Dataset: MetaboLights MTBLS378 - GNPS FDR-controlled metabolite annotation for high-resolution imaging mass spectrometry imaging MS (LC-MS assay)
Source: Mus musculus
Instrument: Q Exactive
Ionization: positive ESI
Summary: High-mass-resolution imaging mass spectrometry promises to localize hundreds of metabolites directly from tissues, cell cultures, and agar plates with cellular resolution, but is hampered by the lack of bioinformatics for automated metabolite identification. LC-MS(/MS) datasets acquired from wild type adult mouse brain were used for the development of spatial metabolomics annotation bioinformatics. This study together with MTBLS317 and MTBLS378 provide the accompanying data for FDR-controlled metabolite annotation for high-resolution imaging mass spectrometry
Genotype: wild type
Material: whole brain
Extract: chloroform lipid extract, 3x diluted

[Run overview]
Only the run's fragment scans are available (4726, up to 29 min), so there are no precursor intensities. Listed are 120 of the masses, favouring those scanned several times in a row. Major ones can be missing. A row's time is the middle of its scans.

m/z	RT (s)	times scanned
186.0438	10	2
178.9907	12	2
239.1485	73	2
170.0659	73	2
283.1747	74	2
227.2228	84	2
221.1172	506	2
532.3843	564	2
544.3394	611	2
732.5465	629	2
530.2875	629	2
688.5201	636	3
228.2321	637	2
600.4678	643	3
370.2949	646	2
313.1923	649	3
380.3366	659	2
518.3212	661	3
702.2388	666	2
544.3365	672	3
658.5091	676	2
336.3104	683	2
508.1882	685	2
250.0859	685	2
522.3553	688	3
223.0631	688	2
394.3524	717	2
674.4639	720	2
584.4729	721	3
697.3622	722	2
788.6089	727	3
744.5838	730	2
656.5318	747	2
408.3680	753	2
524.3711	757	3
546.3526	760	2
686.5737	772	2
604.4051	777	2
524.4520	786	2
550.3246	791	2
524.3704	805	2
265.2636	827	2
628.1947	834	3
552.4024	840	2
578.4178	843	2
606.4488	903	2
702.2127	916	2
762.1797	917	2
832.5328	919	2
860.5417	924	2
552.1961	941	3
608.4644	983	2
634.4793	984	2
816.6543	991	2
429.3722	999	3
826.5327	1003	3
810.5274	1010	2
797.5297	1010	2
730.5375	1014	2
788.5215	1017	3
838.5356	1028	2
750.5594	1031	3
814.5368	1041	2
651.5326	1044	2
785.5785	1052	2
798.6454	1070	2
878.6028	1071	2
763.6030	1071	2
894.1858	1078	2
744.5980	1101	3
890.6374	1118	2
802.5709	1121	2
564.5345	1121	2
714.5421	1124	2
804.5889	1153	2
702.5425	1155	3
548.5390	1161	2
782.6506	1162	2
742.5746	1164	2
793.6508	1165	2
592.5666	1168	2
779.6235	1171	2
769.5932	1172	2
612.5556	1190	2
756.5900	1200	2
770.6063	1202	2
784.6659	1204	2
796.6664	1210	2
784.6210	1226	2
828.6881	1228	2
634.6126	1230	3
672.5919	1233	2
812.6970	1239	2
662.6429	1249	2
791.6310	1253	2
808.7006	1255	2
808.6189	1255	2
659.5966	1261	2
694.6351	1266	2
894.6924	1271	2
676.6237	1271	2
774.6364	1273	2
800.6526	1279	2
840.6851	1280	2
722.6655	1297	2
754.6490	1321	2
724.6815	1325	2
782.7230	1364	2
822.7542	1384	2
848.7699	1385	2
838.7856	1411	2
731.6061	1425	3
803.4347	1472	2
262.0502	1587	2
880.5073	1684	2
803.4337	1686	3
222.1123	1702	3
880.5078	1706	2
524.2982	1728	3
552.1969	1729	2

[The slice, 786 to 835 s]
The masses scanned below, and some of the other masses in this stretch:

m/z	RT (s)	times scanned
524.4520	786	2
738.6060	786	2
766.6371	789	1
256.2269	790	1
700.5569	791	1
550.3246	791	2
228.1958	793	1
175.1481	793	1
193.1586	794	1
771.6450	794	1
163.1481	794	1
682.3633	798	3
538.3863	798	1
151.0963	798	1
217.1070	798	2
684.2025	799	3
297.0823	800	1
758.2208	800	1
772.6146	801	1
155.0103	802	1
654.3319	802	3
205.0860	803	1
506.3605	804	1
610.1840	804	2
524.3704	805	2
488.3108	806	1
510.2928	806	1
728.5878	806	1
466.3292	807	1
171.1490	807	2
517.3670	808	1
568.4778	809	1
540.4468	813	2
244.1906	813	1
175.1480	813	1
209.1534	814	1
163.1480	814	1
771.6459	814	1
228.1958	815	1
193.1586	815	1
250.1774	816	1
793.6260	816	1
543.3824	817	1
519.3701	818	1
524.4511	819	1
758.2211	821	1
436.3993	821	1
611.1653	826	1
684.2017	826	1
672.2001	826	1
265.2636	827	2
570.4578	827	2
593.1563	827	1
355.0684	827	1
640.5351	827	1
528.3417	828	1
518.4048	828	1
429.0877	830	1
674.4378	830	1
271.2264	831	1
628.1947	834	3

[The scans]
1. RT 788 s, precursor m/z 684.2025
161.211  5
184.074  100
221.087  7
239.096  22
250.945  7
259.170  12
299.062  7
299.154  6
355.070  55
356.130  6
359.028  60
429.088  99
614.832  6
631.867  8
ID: Likely siloxane background ion.

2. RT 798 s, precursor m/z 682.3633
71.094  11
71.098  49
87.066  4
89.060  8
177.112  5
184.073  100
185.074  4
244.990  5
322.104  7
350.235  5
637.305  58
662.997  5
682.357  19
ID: Losses from the precursor: C2H7N to 637.305. Fragments with one fitting formula: 89.060 C4H9O2+.

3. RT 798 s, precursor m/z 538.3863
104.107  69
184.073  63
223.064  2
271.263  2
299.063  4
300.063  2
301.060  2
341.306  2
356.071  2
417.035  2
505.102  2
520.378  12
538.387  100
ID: Fragments are those of a lysophosphatidylcholine. Mass fits LPC 19:0, C27H56NO7P, as [M+H]+.
Assigned peaks: m/z 538.387 precursor | m/z 520.378 C27H55NO6P+ (H2O lost) | m/z 104.107 C5H14NO+

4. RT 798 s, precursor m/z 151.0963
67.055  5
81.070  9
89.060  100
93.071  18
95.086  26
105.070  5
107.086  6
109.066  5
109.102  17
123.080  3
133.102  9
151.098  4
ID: Tentatively Triethylene glycol, OCCOCCOCCO or a related isomer (C6H14O4, [M+H]+). Likely class: Organooxygen compounds.
Possible structures for C6H14O4 [M+H]+ (probability): Triethylene glycol, OCCOCCOCCO 0.46 | not listed 0.54
Assigned peaks: m/z 151.098 precursor | m/z 89.060 C4H9O2+ (C2H6O2 lost) | m/z 67.055 C5H7+

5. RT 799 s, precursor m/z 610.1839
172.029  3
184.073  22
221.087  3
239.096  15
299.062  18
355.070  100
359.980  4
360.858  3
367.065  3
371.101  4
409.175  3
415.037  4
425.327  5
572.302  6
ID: Likely siloxane background ion.

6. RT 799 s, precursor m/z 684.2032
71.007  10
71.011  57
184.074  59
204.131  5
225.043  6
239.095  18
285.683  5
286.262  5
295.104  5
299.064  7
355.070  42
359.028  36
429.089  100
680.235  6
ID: Likely siloxane background ion. A better scan would help confirm this.

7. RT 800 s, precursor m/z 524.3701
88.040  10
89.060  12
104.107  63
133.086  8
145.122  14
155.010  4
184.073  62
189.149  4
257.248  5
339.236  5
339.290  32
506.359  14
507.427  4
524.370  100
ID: LPC 18:0, C26H54NO7P, [M+H]+; lysophosphatidylcholine by its class-specific fragments.
Assigned peaks: m/z 524.370 precursor | m/z 506.359 C26H53NO6P+ (H2O lost) | m/z 339.290 C21H39O3+ | m/z 257.248 C16H33O2+ | m/z 189.149 C10H21O3+ | m/z 155.010 C3H8O5P+ | m/z 145.122 C8H17O2+ | m/z 104.107 C5H14NO+ | m/z 88.040 C3H6NO2+

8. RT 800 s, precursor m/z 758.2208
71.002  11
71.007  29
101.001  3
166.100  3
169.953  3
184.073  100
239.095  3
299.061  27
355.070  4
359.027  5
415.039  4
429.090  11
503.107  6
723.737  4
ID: Likely siloxane background ion.

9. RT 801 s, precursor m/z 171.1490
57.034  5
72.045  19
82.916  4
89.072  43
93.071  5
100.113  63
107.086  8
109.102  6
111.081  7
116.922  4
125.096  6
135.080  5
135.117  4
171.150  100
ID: C9H19N2O+; most likely C9H18N2O as [M+H]+. No structure assigned.
Possible structures for C9H18N2O [M+H]+ (probability): 3-amino-N-cyclohexylpropanamide, NCCC(=O)NC1CCCCC1 0.04 | 1-Cyclohexyl-3-ethylurea, CCNC(=O)NC1CCCCC1 0.04 | 2-amino-N-cyclohexylpropanamide, CC(N)C(=O)NC1CCCCC1 0.03 | not listed 0.89
Assigned peaks: m/z 171.150 precursor | m/z 125.096 C8H13O+ (CH6N2 lost) | m/z 111.081 C7H11O+ (C2H8N2 lost) | m/z 109.102 C8H13+ (CH6N2O lost) | m/z 107.086 C8H11+ | m/z 100.113 C6H14N+ (C3H5NO lost) | m/z 89.072 C3H9N2O+ (C6H10 lost) | m/z 72.045 C3H6NO+ (C6H13N lost) | m/z 57.034 C3H5O+

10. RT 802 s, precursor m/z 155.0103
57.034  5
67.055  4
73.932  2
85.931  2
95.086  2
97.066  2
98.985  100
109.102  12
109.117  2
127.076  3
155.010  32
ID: Ion formula C3H8O5P+; adduct and structure open. A better scan would help confirm this.
Assigned peaks: m/z 155.010 precursor | m/z 98.985 H4O4P+ (C3H4O lost) | m/z 57.034 C3H5O+ (H3PO4 lost)

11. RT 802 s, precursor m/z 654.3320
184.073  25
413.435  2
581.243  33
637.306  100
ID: Tentative composition C33H54NO8P2+. A better scan would help confirm this.
Assigned peaks: m/z 637.306 C33H51O8P2+ (NH3 lost) | m/z 581.243 C29H43O8P2+ (C4H11N lost)

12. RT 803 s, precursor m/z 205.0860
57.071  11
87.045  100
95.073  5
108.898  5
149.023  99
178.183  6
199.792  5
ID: Likely Monobutyl phthalate, CCCCOC(=O)c1ccccc1C(=O)O or a close isomer (C12H14O4, [M+H-H2O]+).
Possible structures for C12H14O4 [M+H-H2O]+ (probability): Monobutyl phthalate, CCCCOC(=O)c1ccccc1C(=O)O 0.32 | not listed 0.68
Assigned peaks: m/z 149.023 C8H5O3+ (C4H8 lost) | m/z 87.045 C4H7O2+ | m/z 57.071 C4H9+

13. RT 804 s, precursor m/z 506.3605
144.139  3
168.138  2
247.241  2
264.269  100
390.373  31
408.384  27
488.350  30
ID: Probably CerP 26:1;O2, C26H52NO6P, as [M+H]+.
Assigned peaks: m/z 488.350 C26H51NO5P+ (H2O lost) | m/z 408.384 C26H50NO2+ (H3PO4 lost) | m/z 264.269 C18H34N+

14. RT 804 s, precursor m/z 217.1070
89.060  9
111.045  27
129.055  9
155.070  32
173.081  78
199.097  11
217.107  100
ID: [M+H]+ of C10H16O5; best candidate, uncertain: Lactone G (AA-DEG), O=C1CCCCC(=O)OCCOCCO1. A better scan would help confirm this.
Possible structures for C10H16O5 [M+H]+ (probability): Lactone G (AA-DEG), O=C1CCCCC(=O)OCCOCCO1 0.58 | not listed 0.42
Assigned peaks: m/z 217.107 precursor | m/z 199.097 C10H15O4+ (H2O lost) | m/z 173.081 C8H13O4+ (C2H4O lost) | m/z 155.070 C8H11O3+ (C2H6O2 lost) | m/z 129.055 C6H9O3+ (C4H8O2 lost) | m/z 111.045 C6H7O2+ | m/z 89.060 C4H9O2+

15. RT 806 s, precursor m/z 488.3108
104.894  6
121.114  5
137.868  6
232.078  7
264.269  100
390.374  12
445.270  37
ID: A weak lead: LPE O-18:1, C23H48NO6P, [M+Na]+.
Assigned peaks: m/z 445.270 C21H43NaO6P+ (C2H5N lost) | m/z 264.269 C18H34N+

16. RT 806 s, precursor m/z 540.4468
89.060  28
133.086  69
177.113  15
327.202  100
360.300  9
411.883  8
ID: Tentatively CCCCCCCCCCCCCCOCCOCCOCCOCCOCCOCCOCCO or a related isomer (C28H58O8, [M+NH4]+). Likely class: Organooxygen compounds.
Assigned peaks: m/z 327.202 C14H31O8+

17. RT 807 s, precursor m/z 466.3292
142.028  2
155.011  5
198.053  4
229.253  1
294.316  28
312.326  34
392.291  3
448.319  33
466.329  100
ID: Comes out with scan 15, and together they fit one molecule, C23H48NO6P, as [M+Na]+ there and [M+H]+ here. So this ion is probably C23H49NO6P+.
Assigned peaks: m/z 466.329 precursor | m/z 448.319 C23H47NO5P+ (H2O lost) | m/z 392.291 C20H43NO4P+ (C3H6O2 lost) | m/z 312.326 C20H42NO+ | m/z 294.316 C20H40N+ | m/z 198.053 C5H13NO5P+

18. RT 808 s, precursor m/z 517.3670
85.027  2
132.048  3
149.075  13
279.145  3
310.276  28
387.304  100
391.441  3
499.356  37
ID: C27H53N2O5S+; most likely C27H52N2O5S as [M+H]+. No structure assigned. Likely class: Fatty Acyls.
Possible structures for C27H52N2O5S [M+H]+ (probability): CCCCCCCCCCCCCCCC(=O)SCCNC(=O)CCNC(=O)C(O)C(C)(C)CO (in silico) 0.17 | not listed 0.83
Assigned peaks: m/z 499.356 C27H51N2O4S+ (H2O lost) | m/z 387.304 C21H43N2O2S+ | m/z 149.075 C5H13N2OS+

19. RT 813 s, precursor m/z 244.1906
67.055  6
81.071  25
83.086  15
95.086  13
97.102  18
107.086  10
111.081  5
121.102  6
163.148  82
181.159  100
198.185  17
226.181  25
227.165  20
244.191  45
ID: Ion formula C13H26NO3+; adduct and structure open.
Assigned peaks: m/z 244.191 precursor | m/z 227.165 C13H23O3+ (NH3 lost) | m/z 226.181 C13H24NO2+ (H2O lost) | m/z 198.185 C12H24NO+ (CH2O2 lost) | m/z 181.159 C12H21O+ (CH5NO2 lost) | m/z 163.148 C12H19+ | m/z 121.102 C9H13+ | m/z 111.081 C7H11O+ | m/z 107.086 C8H11+ | m/z 97.102 C7H13+ | m/z 95.086 C7H11+ | m/z 83.086 C6H11+ | m/z 81.071 C6H9+ | m/z 67.055 C5H7+

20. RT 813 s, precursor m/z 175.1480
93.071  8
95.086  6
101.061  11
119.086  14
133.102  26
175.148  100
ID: Ion formula C13H19+; adduct and structure open. May be an in-source fragment.
Assigned peaks: m/z 175.148 precursor | m/z 133.102 C10H13+ (C3H6 lost) | m/z 119.086 C9H11+ (C4H8 lost) | m/z 95.086 C7H11+ (C6H8 lost) | m/z 93.071 C7H9+ (C6H10 lost)

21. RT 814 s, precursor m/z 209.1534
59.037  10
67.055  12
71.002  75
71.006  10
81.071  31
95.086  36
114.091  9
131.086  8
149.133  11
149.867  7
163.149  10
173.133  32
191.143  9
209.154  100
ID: Ion formula C13H21O2+; adduct and structure open.
Assigned peaks: m/z 209.154 precursor | m/z 191.143 C13H19O+ (H2O lost) | m/z 173.133 C13H17+ (2 H2O lost) | m/z 163.149 C12H19+ (CH2O2 lost) | m/z 149.133 C11H17+ (C2H4O2 lost) | m/z 131.086 C10H11+ | m/z 95.086 C7H11+ | m/z 81.071 C6H9+

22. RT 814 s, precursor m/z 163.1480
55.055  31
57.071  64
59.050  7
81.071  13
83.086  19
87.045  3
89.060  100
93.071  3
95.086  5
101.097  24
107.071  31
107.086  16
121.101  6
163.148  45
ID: Tentative composition C12H19+. May be an in-source fragment.

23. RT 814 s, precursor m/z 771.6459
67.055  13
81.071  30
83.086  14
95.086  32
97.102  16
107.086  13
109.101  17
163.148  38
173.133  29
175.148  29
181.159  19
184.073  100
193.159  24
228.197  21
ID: Fragments with one fitting formula: 173.133 C13H17+, 163.148 C12H19+, 109.101 C8H13+, 107.086 C8H11+, 97.102 C7H13+, 95.086 C7H11+, 81.071 C6H9+.

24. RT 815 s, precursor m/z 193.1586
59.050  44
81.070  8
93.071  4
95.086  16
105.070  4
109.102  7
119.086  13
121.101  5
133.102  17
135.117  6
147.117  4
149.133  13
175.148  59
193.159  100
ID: Ion formula C13H21O+; adduct and structure open. May be an in-source fragment.
Assigned peaks: m/z 193.159 precursor | m/z 175.148 C13H19+ (H2O lost) | m/z 149.133 C11H17+ (C2H4O lost) | m/z 147.117 C11H15+ (C2H6O lost) | m/z 135.117 C10H15+ (C3H6O lost) | m/z 133.102 C10H13+ (C3H8O lost) | m/z 121.101 C9H13+ (C4H8O lost) | m/z 119.086 C9H11+ (C4H10O lost) | m/z 109.102 C8H13+ (C5H8O lost) | m/z 105.070 C8H9+ (C5H12O lost) | m/z 95.086 C7H11+ (C6H10O lost) | m/z 93.071 C7H9+ | m/z 81.070 C6H9+ | m/z 59.050 C3H7O+

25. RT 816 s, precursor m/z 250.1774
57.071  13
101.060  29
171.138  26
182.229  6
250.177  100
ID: C13H25NNaO2+; most likely C13H25NO2 as [M+Na]+. No structure assigned. Likely class: Fatty Acyls. This ion alone may not settle the call.
Assigned peaks: m/z 250.177 precursor | m/z 171.138 C10H19O2+ (C3H6NNa lost) | m/z 101.060 C5H9O2+ | m/z 57.071 C4H9+

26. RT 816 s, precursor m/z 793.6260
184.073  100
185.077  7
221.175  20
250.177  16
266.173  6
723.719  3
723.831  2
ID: A weak lead: SM 41:5;O2, C46H85N2O6P, [M+H]+.

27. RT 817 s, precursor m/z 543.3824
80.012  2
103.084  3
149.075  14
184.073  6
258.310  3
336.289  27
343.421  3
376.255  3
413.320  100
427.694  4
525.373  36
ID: C29H55N2O5S+; most likely C29H54N2O5S as [M+H]+. No structure assigned. Likely class: Fatty Acyls.
Possible structures for C29H54N2O5S [M+H]+ (probability): CCCCCCCCC=CCCCCCCCC(=O)SCCNC(=O)CCNC(=O)C(O)C(C)(C)CO (in silico) 0.17 | not listed 0.83
Assigned peaks: m/z 525.373 C29H53N2O4S+ (H2O lost) | m/z 413.320 C23H45N2O2S+ | m/z 336.289 C21H38NO2+ | m/z 149.075 C5H13N2OS+

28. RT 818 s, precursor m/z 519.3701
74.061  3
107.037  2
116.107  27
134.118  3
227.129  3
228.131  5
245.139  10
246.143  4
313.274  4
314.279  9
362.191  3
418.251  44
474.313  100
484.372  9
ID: Losses from the precursor: C2H7N to 474.313. Fragments with one fitting formula: 116.107 C6H14NO+.

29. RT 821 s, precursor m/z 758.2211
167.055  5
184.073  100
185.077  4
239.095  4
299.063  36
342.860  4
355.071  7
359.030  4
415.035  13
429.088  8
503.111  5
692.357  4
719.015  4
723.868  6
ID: Likely siloxane background ion.

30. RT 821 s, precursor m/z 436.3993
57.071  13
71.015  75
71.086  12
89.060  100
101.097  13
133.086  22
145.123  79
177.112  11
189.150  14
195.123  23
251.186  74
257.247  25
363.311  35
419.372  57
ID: Tentatively 1-[2-[2-[2-(2-butoxyethoxy)ethoxy]ethoxy]ethoxy]dodecane, CCCCCCCCCCCCOCCOCCOCCOCCOCCCC or a related isomer (C24H50O5, [M+NH4]+). Likely class: Organooxygen compounds.
Assigned peaks: m/z 419.372 C24H51O5+ (NH3 lost) | m/z 363.311 C20H43O5+ (C4H11N lost) | m/z 251.186 C12H27O5+ | m/z 195.123 C8H19O5+ | m/z 145.123 C8H17O2+ | m/z 101.097 C6H13O+ | m/z 71.086 C5H11+ | m/z 57.071 C4H9+

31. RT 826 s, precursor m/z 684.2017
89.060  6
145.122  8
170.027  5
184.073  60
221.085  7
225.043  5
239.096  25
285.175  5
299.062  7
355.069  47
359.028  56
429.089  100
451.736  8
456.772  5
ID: Likely siloxane background ion.

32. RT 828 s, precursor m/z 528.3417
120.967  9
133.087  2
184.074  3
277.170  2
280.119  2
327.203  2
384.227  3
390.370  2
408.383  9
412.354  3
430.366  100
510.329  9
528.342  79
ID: Lipid CerP 26:1;O2 (C26H52NO6P, [M+Na]+); chains and positions are not fixed.
Assigned peaks: m/z 528.342 precursor | m/z 430.366 C26H49NNaO2+ (H3PO4 lost) | m/z 408.383 C24H51NNaO2+

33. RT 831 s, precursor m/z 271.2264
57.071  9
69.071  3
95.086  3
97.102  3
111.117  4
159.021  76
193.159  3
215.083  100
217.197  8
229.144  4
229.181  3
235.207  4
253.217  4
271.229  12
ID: Tentative composition C16H31O3+. The call may need more than this one scan. Much of the strong signal is not assigned to this ion.

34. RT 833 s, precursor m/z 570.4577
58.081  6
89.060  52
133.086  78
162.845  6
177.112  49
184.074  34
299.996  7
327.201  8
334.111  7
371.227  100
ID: Fragments with one fitting formula: 133.086 C6H13O3+, 89.060 C4H9O2+. Commonly read as 133.086 (polyethylene glycol unit), 89.060 (polyethylene glycol unit), though other structures fit.

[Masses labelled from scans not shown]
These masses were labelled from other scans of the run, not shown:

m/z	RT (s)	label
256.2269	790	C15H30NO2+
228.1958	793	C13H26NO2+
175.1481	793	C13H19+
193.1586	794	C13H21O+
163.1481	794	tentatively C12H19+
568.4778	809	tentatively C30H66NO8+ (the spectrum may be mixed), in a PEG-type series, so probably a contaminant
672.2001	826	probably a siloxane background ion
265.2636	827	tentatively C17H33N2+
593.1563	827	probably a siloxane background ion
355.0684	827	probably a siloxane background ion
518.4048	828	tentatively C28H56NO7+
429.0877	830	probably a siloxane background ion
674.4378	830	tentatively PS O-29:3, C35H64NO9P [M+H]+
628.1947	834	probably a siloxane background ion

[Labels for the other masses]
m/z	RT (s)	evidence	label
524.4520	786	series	likely an ethoxylated polymer, in a series with steps of C2H4O
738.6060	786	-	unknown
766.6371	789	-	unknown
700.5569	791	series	likely an ethoxylated polymer, in a series with steps of C2H4O
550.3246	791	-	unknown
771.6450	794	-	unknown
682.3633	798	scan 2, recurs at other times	unknown (perhaps background, or a peak's tail)
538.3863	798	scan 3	LPC 19:0, C27H56NO7P [M+H]+
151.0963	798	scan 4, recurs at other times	tentatively Triethylene glycol or an isomer, C6H14O4 [M+H]+, usually a lab contaminant (perhaps background, or a peak's tail)
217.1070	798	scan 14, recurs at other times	tentatively Lactone G (AA-DEG), C10H16O5 [M+H]+, usually a lab contaminant (perhaps background, or a peak's tail)
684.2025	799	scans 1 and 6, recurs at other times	probably a siloxane background ion (perhaps background, or a peak's tail)
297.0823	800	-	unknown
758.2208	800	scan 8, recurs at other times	probably a siloxane background ion (perhaps background, or a peak's tail)
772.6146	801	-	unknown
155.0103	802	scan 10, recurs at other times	probably C3H8O5P+ (perhaps background, or a peak's tail)
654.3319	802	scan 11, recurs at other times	tentatively C33H54NO8P2+ (perhaps background, or a peak's tail)
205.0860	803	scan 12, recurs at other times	likely Monobutyl phthalate or an isomer, C12H14O4 [M+H-H2O]+, usually a lab contaminant (perhaps background, or a peak's tail)
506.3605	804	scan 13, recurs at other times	likely CerP 26:1;O2, C26H52NO6P [M+H]+, often an added standard (perhaps background, or a peak's tail)
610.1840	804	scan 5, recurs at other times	probably a siloxane background ion (perhaps background, or a peak's tail)
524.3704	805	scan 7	LPC 18:0, C26H54NO7P [M+H]+
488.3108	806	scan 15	tentatively LPE O-18:1, C23H48NO6P [M+Na]+
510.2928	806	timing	probably [M+2Na-H]+ of the molecule that gives 488.3108 (tentatively LPE O-18:1)
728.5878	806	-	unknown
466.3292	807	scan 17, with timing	probably [M+H]+ of the molecule that gives 488.3108 (tentatively LPE O-18:1)
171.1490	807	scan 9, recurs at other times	probably C9H18N2O [M+H]+ (perhaps background, or a peak's tail)
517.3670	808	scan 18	probably C27H52N2O5S [M+H]+
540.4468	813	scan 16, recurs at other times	tentatively CCCCCCCCCCCCCCOCCOCCOCCOCCOCCOCCOCCO or an isomer, C28H58O8 [M+NH4]+, usually a lab contaminant (perhaps background, or a peak's tail)
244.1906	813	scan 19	C13H26NO3+
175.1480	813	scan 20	C13H19+
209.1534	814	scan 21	C13H21O2+
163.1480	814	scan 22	tentatively C12H19+
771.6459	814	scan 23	unknown
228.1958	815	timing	probably [M+H]+ of the molecule that gives 250.1774 (C13H25NO2)
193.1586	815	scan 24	C13H21O+
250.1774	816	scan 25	probably C13H25NO2 [M+Na]+
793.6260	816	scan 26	tentatively SM 41:5;O2, C46H85N2O6P [M+H]+
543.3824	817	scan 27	probably C29H54N2O5S [M+H]+
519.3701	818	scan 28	unknown
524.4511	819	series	likely an ethoxylated polymer, in a series with steps of C2H4O
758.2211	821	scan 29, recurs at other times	probably a siloxane background ion (perhaps background, or a peak's tail)
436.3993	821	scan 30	tentatively 1-[2-[2-[2-(2-butoxyethoxy)ethoxy]ethoxy]ethoxy]dodecane or an isomer, C24H50O5 [M+NH4]+, usually a lab contaminant
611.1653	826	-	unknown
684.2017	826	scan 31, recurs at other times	probably a siloxane background ion (perhaps background, or a peak's tail)
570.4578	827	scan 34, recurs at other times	unknown (perhaps background, or a peak's tail)
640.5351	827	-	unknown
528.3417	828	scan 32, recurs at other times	CerP 26:1;O2, C26H52NO6P [M+Na]+ (perhaps background, or a peak's tail)
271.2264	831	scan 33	tentatively C16H31O3+ (the spectrum may be mixed)

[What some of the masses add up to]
- At 806 s, 3 masses probably come from one molecule, tentatively LPE O-18:1 (C23H48NO6P): 488.3108 [M+Na]+, 466.3292 [M+H]+ and 510.2928 [M+2Na-H]+.
- At 816 s, 2 masses probably come from one molecule, C13H25NO2: 250.1774 [M+Na]+ and 228.1958 [M+H]+.